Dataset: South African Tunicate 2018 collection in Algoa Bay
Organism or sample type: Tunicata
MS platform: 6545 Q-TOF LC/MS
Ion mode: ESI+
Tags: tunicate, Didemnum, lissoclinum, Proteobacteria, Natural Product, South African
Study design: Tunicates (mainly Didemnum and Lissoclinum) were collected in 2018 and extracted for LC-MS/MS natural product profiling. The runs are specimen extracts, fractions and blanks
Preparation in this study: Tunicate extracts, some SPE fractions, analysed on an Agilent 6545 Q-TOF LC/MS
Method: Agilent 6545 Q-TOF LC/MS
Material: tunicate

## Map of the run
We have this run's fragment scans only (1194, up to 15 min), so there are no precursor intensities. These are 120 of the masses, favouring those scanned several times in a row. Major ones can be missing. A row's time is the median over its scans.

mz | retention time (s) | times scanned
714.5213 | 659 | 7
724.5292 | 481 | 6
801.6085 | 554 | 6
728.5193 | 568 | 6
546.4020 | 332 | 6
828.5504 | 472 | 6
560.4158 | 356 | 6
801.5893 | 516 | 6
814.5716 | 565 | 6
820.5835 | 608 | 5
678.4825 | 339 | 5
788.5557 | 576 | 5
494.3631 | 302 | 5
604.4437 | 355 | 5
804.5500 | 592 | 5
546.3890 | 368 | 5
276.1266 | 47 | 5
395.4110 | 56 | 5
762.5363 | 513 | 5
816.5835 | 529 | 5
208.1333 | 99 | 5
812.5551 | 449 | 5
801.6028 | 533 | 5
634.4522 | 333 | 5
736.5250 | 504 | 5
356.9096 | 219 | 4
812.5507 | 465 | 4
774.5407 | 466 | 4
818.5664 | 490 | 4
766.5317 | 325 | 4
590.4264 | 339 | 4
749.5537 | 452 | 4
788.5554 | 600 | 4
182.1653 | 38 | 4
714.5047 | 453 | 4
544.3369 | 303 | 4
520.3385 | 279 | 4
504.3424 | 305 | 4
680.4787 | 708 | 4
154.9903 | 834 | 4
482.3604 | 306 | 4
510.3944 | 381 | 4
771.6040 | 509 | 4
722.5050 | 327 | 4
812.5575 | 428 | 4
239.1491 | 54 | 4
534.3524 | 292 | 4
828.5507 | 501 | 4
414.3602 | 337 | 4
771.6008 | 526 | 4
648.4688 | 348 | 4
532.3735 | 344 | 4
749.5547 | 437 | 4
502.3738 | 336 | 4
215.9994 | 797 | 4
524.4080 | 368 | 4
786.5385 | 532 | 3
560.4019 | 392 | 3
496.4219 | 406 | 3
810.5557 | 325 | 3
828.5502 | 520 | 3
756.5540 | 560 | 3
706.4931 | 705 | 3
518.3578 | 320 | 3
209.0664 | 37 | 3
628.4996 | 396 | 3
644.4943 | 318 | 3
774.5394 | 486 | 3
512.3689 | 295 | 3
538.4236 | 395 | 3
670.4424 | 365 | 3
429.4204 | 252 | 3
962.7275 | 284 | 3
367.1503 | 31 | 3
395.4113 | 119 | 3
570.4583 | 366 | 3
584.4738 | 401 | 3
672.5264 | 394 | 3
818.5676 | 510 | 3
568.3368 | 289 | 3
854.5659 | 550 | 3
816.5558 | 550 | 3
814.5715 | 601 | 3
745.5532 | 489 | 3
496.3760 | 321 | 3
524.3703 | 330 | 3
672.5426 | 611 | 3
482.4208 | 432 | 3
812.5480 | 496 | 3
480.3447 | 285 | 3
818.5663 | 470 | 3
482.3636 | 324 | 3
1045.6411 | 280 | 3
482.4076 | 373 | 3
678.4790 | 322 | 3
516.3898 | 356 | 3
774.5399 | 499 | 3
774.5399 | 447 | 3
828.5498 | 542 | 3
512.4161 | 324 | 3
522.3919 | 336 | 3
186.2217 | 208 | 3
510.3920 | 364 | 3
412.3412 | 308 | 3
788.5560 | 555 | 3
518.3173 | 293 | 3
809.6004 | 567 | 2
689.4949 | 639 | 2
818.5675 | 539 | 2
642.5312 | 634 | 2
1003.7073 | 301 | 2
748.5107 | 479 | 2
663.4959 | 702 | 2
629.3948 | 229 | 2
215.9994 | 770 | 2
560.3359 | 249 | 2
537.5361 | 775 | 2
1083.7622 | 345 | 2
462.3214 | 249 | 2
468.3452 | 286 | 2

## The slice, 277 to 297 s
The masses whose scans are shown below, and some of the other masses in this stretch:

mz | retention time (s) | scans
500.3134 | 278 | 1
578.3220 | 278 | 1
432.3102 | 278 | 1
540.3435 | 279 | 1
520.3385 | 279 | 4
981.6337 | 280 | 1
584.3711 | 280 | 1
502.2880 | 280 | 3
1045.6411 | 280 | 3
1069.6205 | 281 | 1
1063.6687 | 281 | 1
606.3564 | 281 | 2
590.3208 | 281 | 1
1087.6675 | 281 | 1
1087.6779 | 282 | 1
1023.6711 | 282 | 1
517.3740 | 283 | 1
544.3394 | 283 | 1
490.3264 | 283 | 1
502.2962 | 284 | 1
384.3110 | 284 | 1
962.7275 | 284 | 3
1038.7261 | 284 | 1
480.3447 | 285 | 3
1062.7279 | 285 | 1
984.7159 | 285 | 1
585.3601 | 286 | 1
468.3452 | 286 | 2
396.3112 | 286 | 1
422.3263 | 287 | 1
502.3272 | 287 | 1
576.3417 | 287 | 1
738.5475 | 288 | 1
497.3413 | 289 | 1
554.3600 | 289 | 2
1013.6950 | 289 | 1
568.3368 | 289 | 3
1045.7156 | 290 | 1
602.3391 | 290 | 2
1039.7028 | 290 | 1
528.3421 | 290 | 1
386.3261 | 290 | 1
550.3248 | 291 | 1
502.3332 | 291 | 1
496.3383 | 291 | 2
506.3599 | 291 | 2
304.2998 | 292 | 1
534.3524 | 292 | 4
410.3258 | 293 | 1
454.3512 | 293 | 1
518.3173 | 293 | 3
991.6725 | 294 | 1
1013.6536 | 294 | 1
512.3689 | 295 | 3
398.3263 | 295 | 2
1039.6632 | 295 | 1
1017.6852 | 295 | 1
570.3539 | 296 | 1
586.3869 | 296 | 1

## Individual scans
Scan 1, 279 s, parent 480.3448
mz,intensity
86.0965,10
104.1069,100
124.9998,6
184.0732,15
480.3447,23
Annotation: Composition C24H51NO6P+; not identified further. Confidence 1.00. Class: Glycerophospholipids.
Peak formulas, by exact mass:
  86.0965 C5H12N+
  104.1069 C5H14NO+
  124.9998 C2H6O4P+
  480.3447 precursor

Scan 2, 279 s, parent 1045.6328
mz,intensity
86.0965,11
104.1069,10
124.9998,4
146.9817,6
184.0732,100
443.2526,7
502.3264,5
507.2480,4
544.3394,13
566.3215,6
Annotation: Small ions: 104.1069 C5H14NO+, 86.0965 C5H12N+.

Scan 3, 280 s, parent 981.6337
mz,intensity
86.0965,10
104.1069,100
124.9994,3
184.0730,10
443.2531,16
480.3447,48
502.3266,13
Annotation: Small ions: 104.1069 C5H14NO+, 86.0965 C5H12N+. Commonly read as 104.1069 (choline), though other structures fit.

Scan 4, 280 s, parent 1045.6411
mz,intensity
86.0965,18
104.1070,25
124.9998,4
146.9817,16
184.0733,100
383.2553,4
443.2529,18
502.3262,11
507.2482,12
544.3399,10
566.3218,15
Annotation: Small ions: 104.1070 C5H14NO+, 86.0965 C5H12N+. Commonly read as 104.1070 (choline), though other structures fit.

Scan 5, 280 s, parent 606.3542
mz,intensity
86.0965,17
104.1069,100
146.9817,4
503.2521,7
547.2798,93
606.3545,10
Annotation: Tentatively the lipid LPC 23:5 (C31H54NO7P, [M+Na]+). Confidence 0.52.
Peak formulas, by exact mass:
  86.0965 C5H12N+
  104.1069 C5H14NO+
  146.9817 C2H5NaO4P+
  503.2521 C26H41NaO6P+ (loss of C5H13NO)
  547.2798 C28H45NaO7P+ (loss of C3H9N)
  606.3545 precursor

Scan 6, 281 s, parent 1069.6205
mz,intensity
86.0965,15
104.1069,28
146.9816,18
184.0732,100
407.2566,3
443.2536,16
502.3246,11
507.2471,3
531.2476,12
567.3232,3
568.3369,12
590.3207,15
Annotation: Small ions: 104.1069 C5H14NO+, 86.0965 C5H12N+. Commonly read as 104.1069 (choline), though other structures fit.

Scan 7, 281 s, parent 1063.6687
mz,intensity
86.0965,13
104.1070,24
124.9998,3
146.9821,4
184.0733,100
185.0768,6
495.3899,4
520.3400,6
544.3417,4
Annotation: Small ions: 104.1070 C5H14NO+, 86.0965 C5H12N+. Commonly read as 104.1070 (choline), though other structures fit.

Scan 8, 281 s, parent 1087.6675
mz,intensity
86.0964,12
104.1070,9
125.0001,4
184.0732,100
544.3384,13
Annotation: Best ion formula, uncertain: C56H101N2O14P2+. Confidence 0.59.
Peak formulas, by exact mass:
  86.0964 C5H12N+
  104.1070 C5H14NO+
  125.0001 C2H6O4P+

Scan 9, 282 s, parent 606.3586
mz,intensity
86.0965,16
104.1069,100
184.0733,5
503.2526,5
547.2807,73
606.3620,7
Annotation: Small ions: 104.1069 C5H14NO+, 86.0965 C5H12N+. Commonly read as 104.1069 (choline), though other structures fit.

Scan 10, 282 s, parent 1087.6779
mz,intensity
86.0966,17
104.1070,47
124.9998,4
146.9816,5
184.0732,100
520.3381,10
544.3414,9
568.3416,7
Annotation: Best ion formula, uncertain: C56H101N2O14P2+. Confidence 0.59.
Peak formulas, by exact mass:
  86.0966 C5H12N+
  104.1070 C5H14NO+
  124.9998 C2H6O4P+

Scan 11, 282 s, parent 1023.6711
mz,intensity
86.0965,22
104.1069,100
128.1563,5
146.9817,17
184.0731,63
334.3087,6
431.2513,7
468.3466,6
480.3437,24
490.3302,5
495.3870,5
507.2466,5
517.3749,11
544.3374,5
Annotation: Small ions: 104.1069 C5H14NO+, 86.0965 C5H12N+. Commonly read as 104.1069 (choline), though other structures fit.

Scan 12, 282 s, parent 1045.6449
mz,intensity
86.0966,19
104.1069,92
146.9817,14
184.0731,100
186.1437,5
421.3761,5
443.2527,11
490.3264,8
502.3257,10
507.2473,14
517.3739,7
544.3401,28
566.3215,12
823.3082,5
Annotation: Small ions: 104.1069 C5H14NO+, 86.0966 C5H12N+. Commonly read as 104.1069 (choline), though other structures fit.

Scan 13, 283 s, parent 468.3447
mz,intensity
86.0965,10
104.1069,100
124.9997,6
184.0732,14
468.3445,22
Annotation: Likely the lipid LPC O-15:0 (C23H50NO6P, [M+H]+). Confidence 0.83.
Peak formulas, by exact mass:
  86.0965 C5H12N+
  104.1069 C5H14NO+
  124.9997 C2H6O4P+
  468.3445 precursor

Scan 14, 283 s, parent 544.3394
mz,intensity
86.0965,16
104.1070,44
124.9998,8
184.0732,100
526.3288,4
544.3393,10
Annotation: Lipid: LPC 20:4 (C28H50NO7P, [M+H]+).
Peak formulas, by exact mass:
  86.0965 C5H12N+
  104.1070 C5H14NO+
  124.9998 C2H6O4P+
  544.3393 precursor

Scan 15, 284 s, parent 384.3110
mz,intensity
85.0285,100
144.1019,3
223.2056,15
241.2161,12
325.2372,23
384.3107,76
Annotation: acylcarnitine; CAR 15:1; C22H41NO4; [M+H]+.
Peak formulas, by exact mass:
  85.0285 C4H5O2+
  223.2056 C15H27O+ (loss of C7H15NO3)
  241.2161 C15H29O2+ (loss of C7H13NO2)
  325.2372 C19H33O4+ (loss of C3H9N)
  384.3107 precursor

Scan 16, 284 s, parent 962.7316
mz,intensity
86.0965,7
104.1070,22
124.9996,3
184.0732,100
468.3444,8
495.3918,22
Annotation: Small ions: 104.1070 C5H14NO+, 86.0965 C5H12N+. Commonly read as 104.1070 (choline), though other structures fit.

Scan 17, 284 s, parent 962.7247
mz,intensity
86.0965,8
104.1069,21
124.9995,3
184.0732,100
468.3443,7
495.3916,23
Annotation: Small ions: 104.1069 C5H14NO+, 86.0965 C5H12N+. Commonly read as 104.1069 (choline), though other structures fit.

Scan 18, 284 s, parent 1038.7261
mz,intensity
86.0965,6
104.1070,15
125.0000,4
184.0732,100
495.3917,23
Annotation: Small ions: 104.1070 C5H14NO+, 86.0965 C5H12N+.

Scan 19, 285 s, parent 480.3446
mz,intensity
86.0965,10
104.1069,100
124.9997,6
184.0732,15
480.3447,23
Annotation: Composition C24H51NO6P+; not identified further. Confidence 1.00. Class: Glycerophospholipids.
Peak formulas, by exact mass:
  86.0965 C5H12N+
  104.1069 C5H14NO+
  124.9997 C2H6O4P+
  480.3447 precursor

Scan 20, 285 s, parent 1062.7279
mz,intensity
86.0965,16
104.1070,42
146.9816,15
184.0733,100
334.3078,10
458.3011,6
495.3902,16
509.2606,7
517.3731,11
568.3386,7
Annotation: Small ions: 104.1070 C5H14NO+, 86.0965 C5H12N+. Commonly read as 104.1070 (choline), though other structures fit.

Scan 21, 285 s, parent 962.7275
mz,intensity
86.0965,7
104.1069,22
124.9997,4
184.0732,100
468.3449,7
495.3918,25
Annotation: Small ions: 104.1069 C5H14NO+, 86.0965 C5H12N+. Commonly read as 104.1069 (choline), though other structures fit.

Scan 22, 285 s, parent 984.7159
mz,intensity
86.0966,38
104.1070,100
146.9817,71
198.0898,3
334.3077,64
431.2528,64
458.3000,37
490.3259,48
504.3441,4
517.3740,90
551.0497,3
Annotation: Small ions: 104.1070 C5H14NO+, 86.0966 C5H12N+. Commonly read as 104.1070 (choline), 86.0966 (leucine or isoleucine immonium), though other structures fit.

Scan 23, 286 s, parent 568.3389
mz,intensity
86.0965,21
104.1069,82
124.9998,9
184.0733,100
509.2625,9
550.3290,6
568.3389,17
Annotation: Tentatively the lipid LPC 22:6 (C30H50NO7P, [M+H]+). Confidence 0.55.
Peak formulas, by exact mass:
  86.0965 C5H12N+
  104.1069 C5H14NO+
  124.9998 C2H6O4P+
  550.3290 C30H49NO6P+ (loss of H2O)
  568.3389 precursor

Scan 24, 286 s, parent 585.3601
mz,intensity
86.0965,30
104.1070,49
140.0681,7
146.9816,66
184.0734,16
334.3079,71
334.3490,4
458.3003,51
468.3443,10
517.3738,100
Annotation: Appears at about the same time as scan 23, and together they fit one molecule, C30H50NO7P, as [M+H]+ there and [M+NH4]+ here. Without that clue: Small ions: 104.1070 C5H14NO+, 86.0965 C5H12N+. Commonly read as 104.1070 (choline), though other structures fit.

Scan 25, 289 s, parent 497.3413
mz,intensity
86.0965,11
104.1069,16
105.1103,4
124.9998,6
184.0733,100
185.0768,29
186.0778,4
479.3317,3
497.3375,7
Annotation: Composition C24H51NO7P+; not identified further. Confidence 0.95. Class: Glycerophospholipids. What was isolated is the M+1 isotope of that ion.

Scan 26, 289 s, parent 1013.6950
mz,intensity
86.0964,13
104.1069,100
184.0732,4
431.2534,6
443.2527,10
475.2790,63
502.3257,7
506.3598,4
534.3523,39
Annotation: Small ions: 104.1069 C5H14NO+, 86.0964 C5H12N+. Commonly read as 104.1069 (choline), though other structures fit.

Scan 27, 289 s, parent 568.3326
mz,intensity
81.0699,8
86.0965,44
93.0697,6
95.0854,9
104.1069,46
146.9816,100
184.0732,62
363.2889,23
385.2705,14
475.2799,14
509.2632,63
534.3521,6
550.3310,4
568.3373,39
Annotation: [M+Na]+ of LPC 20:3, C28H52NO7P. Confidence 0.91.
Peak formulas, by exact mass:
  81.0699 C6H9+
  86.0965 C5H12N+
  93.0697 C7H9+
  95.0854 C7H11+
  104.1069 C5H14NO+
  146.9816 C2H5NaO4P+
  509.2632 C25H43NaO7P+ (loss of C3H9N)
  568.3373 precursor

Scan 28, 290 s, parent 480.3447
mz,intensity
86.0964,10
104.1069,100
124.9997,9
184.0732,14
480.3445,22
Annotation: Composition C24H51NO6P+; not identified further. Confidence 1.00. Class: Glycerophospholipids.
Peak formulas, by exact mass:
  86.0964 C5H12N+
  104.1069 C5H14NO+
  124.9997 C2H6O4P+
  480.3445 precursor

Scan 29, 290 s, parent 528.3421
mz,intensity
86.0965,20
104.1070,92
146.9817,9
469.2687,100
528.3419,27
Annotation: Likely the lipid LPC O-18:2 (C26H52NO6P, [M+Na]+). Confidence 0.83.
Peak formulas, by exact mass:
  86.0965 C5H12N+
  104.1070 C5H14NO+
  146.9817 C2H5NaO4P+
  469.2687 C23H43NaO6P+ (loss of C3H9N)
  528.3419 precursor

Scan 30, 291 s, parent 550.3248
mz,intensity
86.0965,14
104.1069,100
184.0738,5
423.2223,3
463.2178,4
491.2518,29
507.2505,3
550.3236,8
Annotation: Comes out with scan 29, and the two masses fit one molecule, C26H52NO6P, as [M+Na]+ there and [M+2Na-H]+ here. Going by this scan only: Best ion formula, uncertain: C28H50NNaO6P+. Another ion of the same compound would help confirm this. Confidence 0.71.
Peak formulas, by exact mass:
  86.0965 C5H12N+
  104.1069 C5H14NO+
  491.2518 C25H41NaO6P+ (loss of C3H9N)
  550.3236 precursor

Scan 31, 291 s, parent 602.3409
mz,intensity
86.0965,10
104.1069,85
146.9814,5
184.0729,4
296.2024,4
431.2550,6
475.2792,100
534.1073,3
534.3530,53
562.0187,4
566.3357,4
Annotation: Small ions: 104.1069 C5H14NO+, 86.0965 C5H12N+. Commonly read as 104.1069 (choline), though other structures fit.

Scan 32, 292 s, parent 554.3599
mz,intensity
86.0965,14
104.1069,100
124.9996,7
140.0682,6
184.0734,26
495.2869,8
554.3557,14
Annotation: Best ion formula, uncertain: C30H53NO6P+. Confidence 0.79. Class: Glycerophospholipids.
Peak formulas, by exact mass:
  86.0965 C5H12N+
  104.1069 C5H14NO+
  124.9996 C2H6O4P+
  495.2869 C27H44O6P+ (loss of C3H9N)
  554.3557 precursor

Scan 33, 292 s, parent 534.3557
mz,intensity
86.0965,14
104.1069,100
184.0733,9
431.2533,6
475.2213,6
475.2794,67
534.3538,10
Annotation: C25H54NNaO7P+; most likely C25H54NO7P as [M+Na]+. No structure assigned. Confidence 0.99. Class: Glycerophospholipids.
Peak formulas, by exact mass:
  86.0965 C5H12N+
  104.1069 C5H14NO+
  431.2533 C20H41NaO6P+ (loss of C5H13NO)
  475.2794 C22H45NaO7P+ (loss of C3H9N)
  534.3538 precursor

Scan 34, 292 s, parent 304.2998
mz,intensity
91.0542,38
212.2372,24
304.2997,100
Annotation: [M]+ of C21H38N: Benzododecinium, CCCCCCCCCCCC[N+](C)(C)Cc1ccccc1, or an isomer much like it. Confidence 0.97. Class: Benzene and substituted derivatives.
Peak formulas, by exact mass:
  91.0542 C7H7+
  212.2372 C14H30N+ (loss of C7H8)
  304.2997 precursor

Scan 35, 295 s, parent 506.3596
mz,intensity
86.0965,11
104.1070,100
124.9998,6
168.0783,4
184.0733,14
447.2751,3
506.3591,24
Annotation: Comes out with scan 29, and together they fit one molecule, C26H52NO6P, as [M+Na]+ there and [M+H]+ here. Likely the lipid LPC O-18:2 (C26H52NO6P, [M+H]+). Confidence 0.78.
Peak formulas, by exact mass:
  86.0965 C5H12N+
  104.1070 C5H14NO+
  124.9998 C2H6O4P+
  168.0783 C5H15NO3P+
  506.3591 precursor

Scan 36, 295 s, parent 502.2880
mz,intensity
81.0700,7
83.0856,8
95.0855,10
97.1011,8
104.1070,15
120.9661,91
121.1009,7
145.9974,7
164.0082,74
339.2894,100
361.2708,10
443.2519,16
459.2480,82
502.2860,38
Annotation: C23H46NNaO7P+; most likely C23H46NO7P as [M+Na]+. No structure assigned. Confidence 0.99. Class: Glycerophospholipids.
Peak formulas, by exact mass:
  81.0700 C6H9+
  83.0856 C6H11+
  95.0855 C7H11+
  97.1011 C7H13+
  104.1070 C5H14NO+
  121.1009 C9H13+
  145.9974 C2H6NNaO3P+
  164.0082 C2H8NNaO4P+
  339.2894 C21H39O3+ (loss of C2H7NNaO4P)
  361.2708 C21H38NaO3+ (loss of C2H8NO4P)
  443.2519 C21H41NaO6P+ (loss of C2H5NO)
  459.2480 C21H41NaO7P+ (loss of C2H5N)
  502.2860 precursor

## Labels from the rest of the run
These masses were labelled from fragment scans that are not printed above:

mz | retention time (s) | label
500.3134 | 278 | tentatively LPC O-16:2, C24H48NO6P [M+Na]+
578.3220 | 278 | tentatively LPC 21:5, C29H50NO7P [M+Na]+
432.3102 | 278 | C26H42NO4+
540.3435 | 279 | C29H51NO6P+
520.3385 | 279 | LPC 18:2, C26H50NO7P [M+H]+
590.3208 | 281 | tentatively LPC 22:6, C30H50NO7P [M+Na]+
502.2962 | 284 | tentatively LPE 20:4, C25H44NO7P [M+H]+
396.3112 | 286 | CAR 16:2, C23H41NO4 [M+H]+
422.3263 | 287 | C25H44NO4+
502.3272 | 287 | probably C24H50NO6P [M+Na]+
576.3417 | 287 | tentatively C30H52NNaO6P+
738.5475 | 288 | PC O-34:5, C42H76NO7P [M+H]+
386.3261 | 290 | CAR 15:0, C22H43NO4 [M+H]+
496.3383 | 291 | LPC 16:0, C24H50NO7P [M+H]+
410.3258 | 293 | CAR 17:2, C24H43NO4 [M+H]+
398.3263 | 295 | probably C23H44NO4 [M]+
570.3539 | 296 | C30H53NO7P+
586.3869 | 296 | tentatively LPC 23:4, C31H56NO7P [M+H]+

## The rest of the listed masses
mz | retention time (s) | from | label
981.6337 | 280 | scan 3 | unknown
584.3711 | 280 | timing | probably [M+H]+ of the molecule that gives 606.3564 (tentatively LPC 23:5)
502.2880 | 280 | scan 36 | probably C23H46NO7P [M+Na]+
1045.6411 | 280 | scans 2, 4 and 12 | unknown
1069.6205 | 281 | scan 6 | unknown
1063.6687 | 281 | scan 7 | unknown
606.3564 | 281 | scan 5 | tentatively LPC 23:5, C31H54NO7P [M+Na]+
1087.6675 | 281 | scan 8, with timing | probably [2M+H]+ of the molecule that gives 544.3394 (LPC 20:4)
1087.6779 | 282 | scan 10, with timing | probably [2M+H]+ of the molecule that gives 544.3394 (LPC 20:4)
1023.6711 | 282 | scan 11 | unknown
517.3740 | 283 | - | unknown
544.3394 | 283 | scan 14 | LPC 20:4, C28H50NO7P [M+H]+
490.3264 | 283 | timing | probably [M+Na]+ of the molecule that gives 468.3452 (likely LPC O-15:0)
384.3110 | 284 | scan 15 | CAR 15:1, C22H41NO4 [M+H]+
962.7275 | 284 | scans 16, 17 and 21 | unknown
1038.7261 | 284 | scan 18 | unknown
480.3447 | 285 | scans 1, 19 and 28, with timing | probably [M+H]+ of the molecule that gives 502.3272 (C24H50NO6P)
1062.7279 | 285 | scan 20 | unknown
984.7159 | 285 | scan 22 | unknown
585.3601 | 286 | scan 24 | unknown
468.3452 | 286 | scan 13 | likely LPC O-15:0, C23H50NO6P [M+H]+
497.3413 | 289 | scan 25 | perhaps an isotope peak of C24H51NO7P+
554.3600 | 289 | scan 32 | tentatively C30H53NO6P+
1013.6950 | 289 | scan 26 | unknown
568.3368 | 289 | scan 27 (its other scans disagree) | LPC 20:3, C28H52NO7P [M+Na]+
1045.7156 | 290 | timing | probably [2M+Na]+ of the molecule that gives 534.3524 (C25H54NO7P)
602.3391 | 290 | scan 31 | unknown
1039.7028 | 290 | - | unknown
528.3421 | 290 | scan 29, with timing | probably [M+Na]+ of the molecule that gives 506.3599 (likely LPC O-18:2)
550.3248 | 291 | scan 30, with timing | tentatively C28H50NNaO6P+, though it may just be [M+2Na-H]+ of the molecule that gives 506.3599 (likely LPC O-18:2)
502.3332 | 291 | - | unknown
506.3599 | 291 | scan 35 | likely LPC O-18:2, C26H52NO6P [M+H]+
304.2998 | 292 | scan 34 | Benzododecinium or an isomer, C21H38N [M]+, usually a lab contaminant
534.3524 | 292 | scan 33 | probably C25H54NO7P [M+Na]+
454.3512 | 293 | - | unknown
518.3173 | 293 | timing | probably [M+Na]+ of the molecule that gives 496.3383 (LPC 16:0)
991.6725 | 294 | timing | probably [2M+H]+ of the molecule that gives 496.3383 (LPC 16:0)
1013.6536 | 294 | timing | probably [2M+Na]+ of the molecule that gives 496.3383 (LPC 16:0)
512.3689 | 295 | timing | probably [M+H]+ of the molecule that gives 534.3524 (C25H54NO7P)
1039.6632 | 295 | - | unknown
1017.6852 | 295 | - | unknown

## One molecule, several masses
- At 281 s, 2 masses probably come from one molecule, tentatively LPC 23:5 (C31H54NO7P): 606.3564 [M+Na]+ and 584.3711 [M+H]+.
- At 283 s, 3 masses probably come from one molecule, LPC 20:4 (C28H50NO7P): 544.3394 [M+H]+, 1087.6675 [2M+H]+ and 1087.6779 [2M+H]+.
- At 286 s, 2 masses probably come from one molecule, likely LPC O-15:0 (C23H50NO6P): 468.3452 [M+H]+ and 490.3264 [M+Na]+.
- At 287 s, 2 masses probably come from one molecule, C24H50NO6P: 502.3272 [M+Na]+ and 480.3447 [M+H]+.
- At 291 s, 4 masses probably come from one molecule, LPC 16:0 (C24H50NO7P): 496.3383 [M+H]+, 518.3173 [M+Na]+, 991.6725 [2M+H]+ and 1013.6536 [2M+Na]+.
- At 291 s, 2 masses probably come from one molecule, likely LPC O-18:2 (C26H52NO6P): 506.3599 [M+H]+ and 528.3421 [M+Na]+.
- At 292 s, 3 masses probably come from one molecule, C25H54NO7P: 534.3524 [M+Na]+, 512.3689 [M+H]+ and 1045.7156 [2M+Na]+.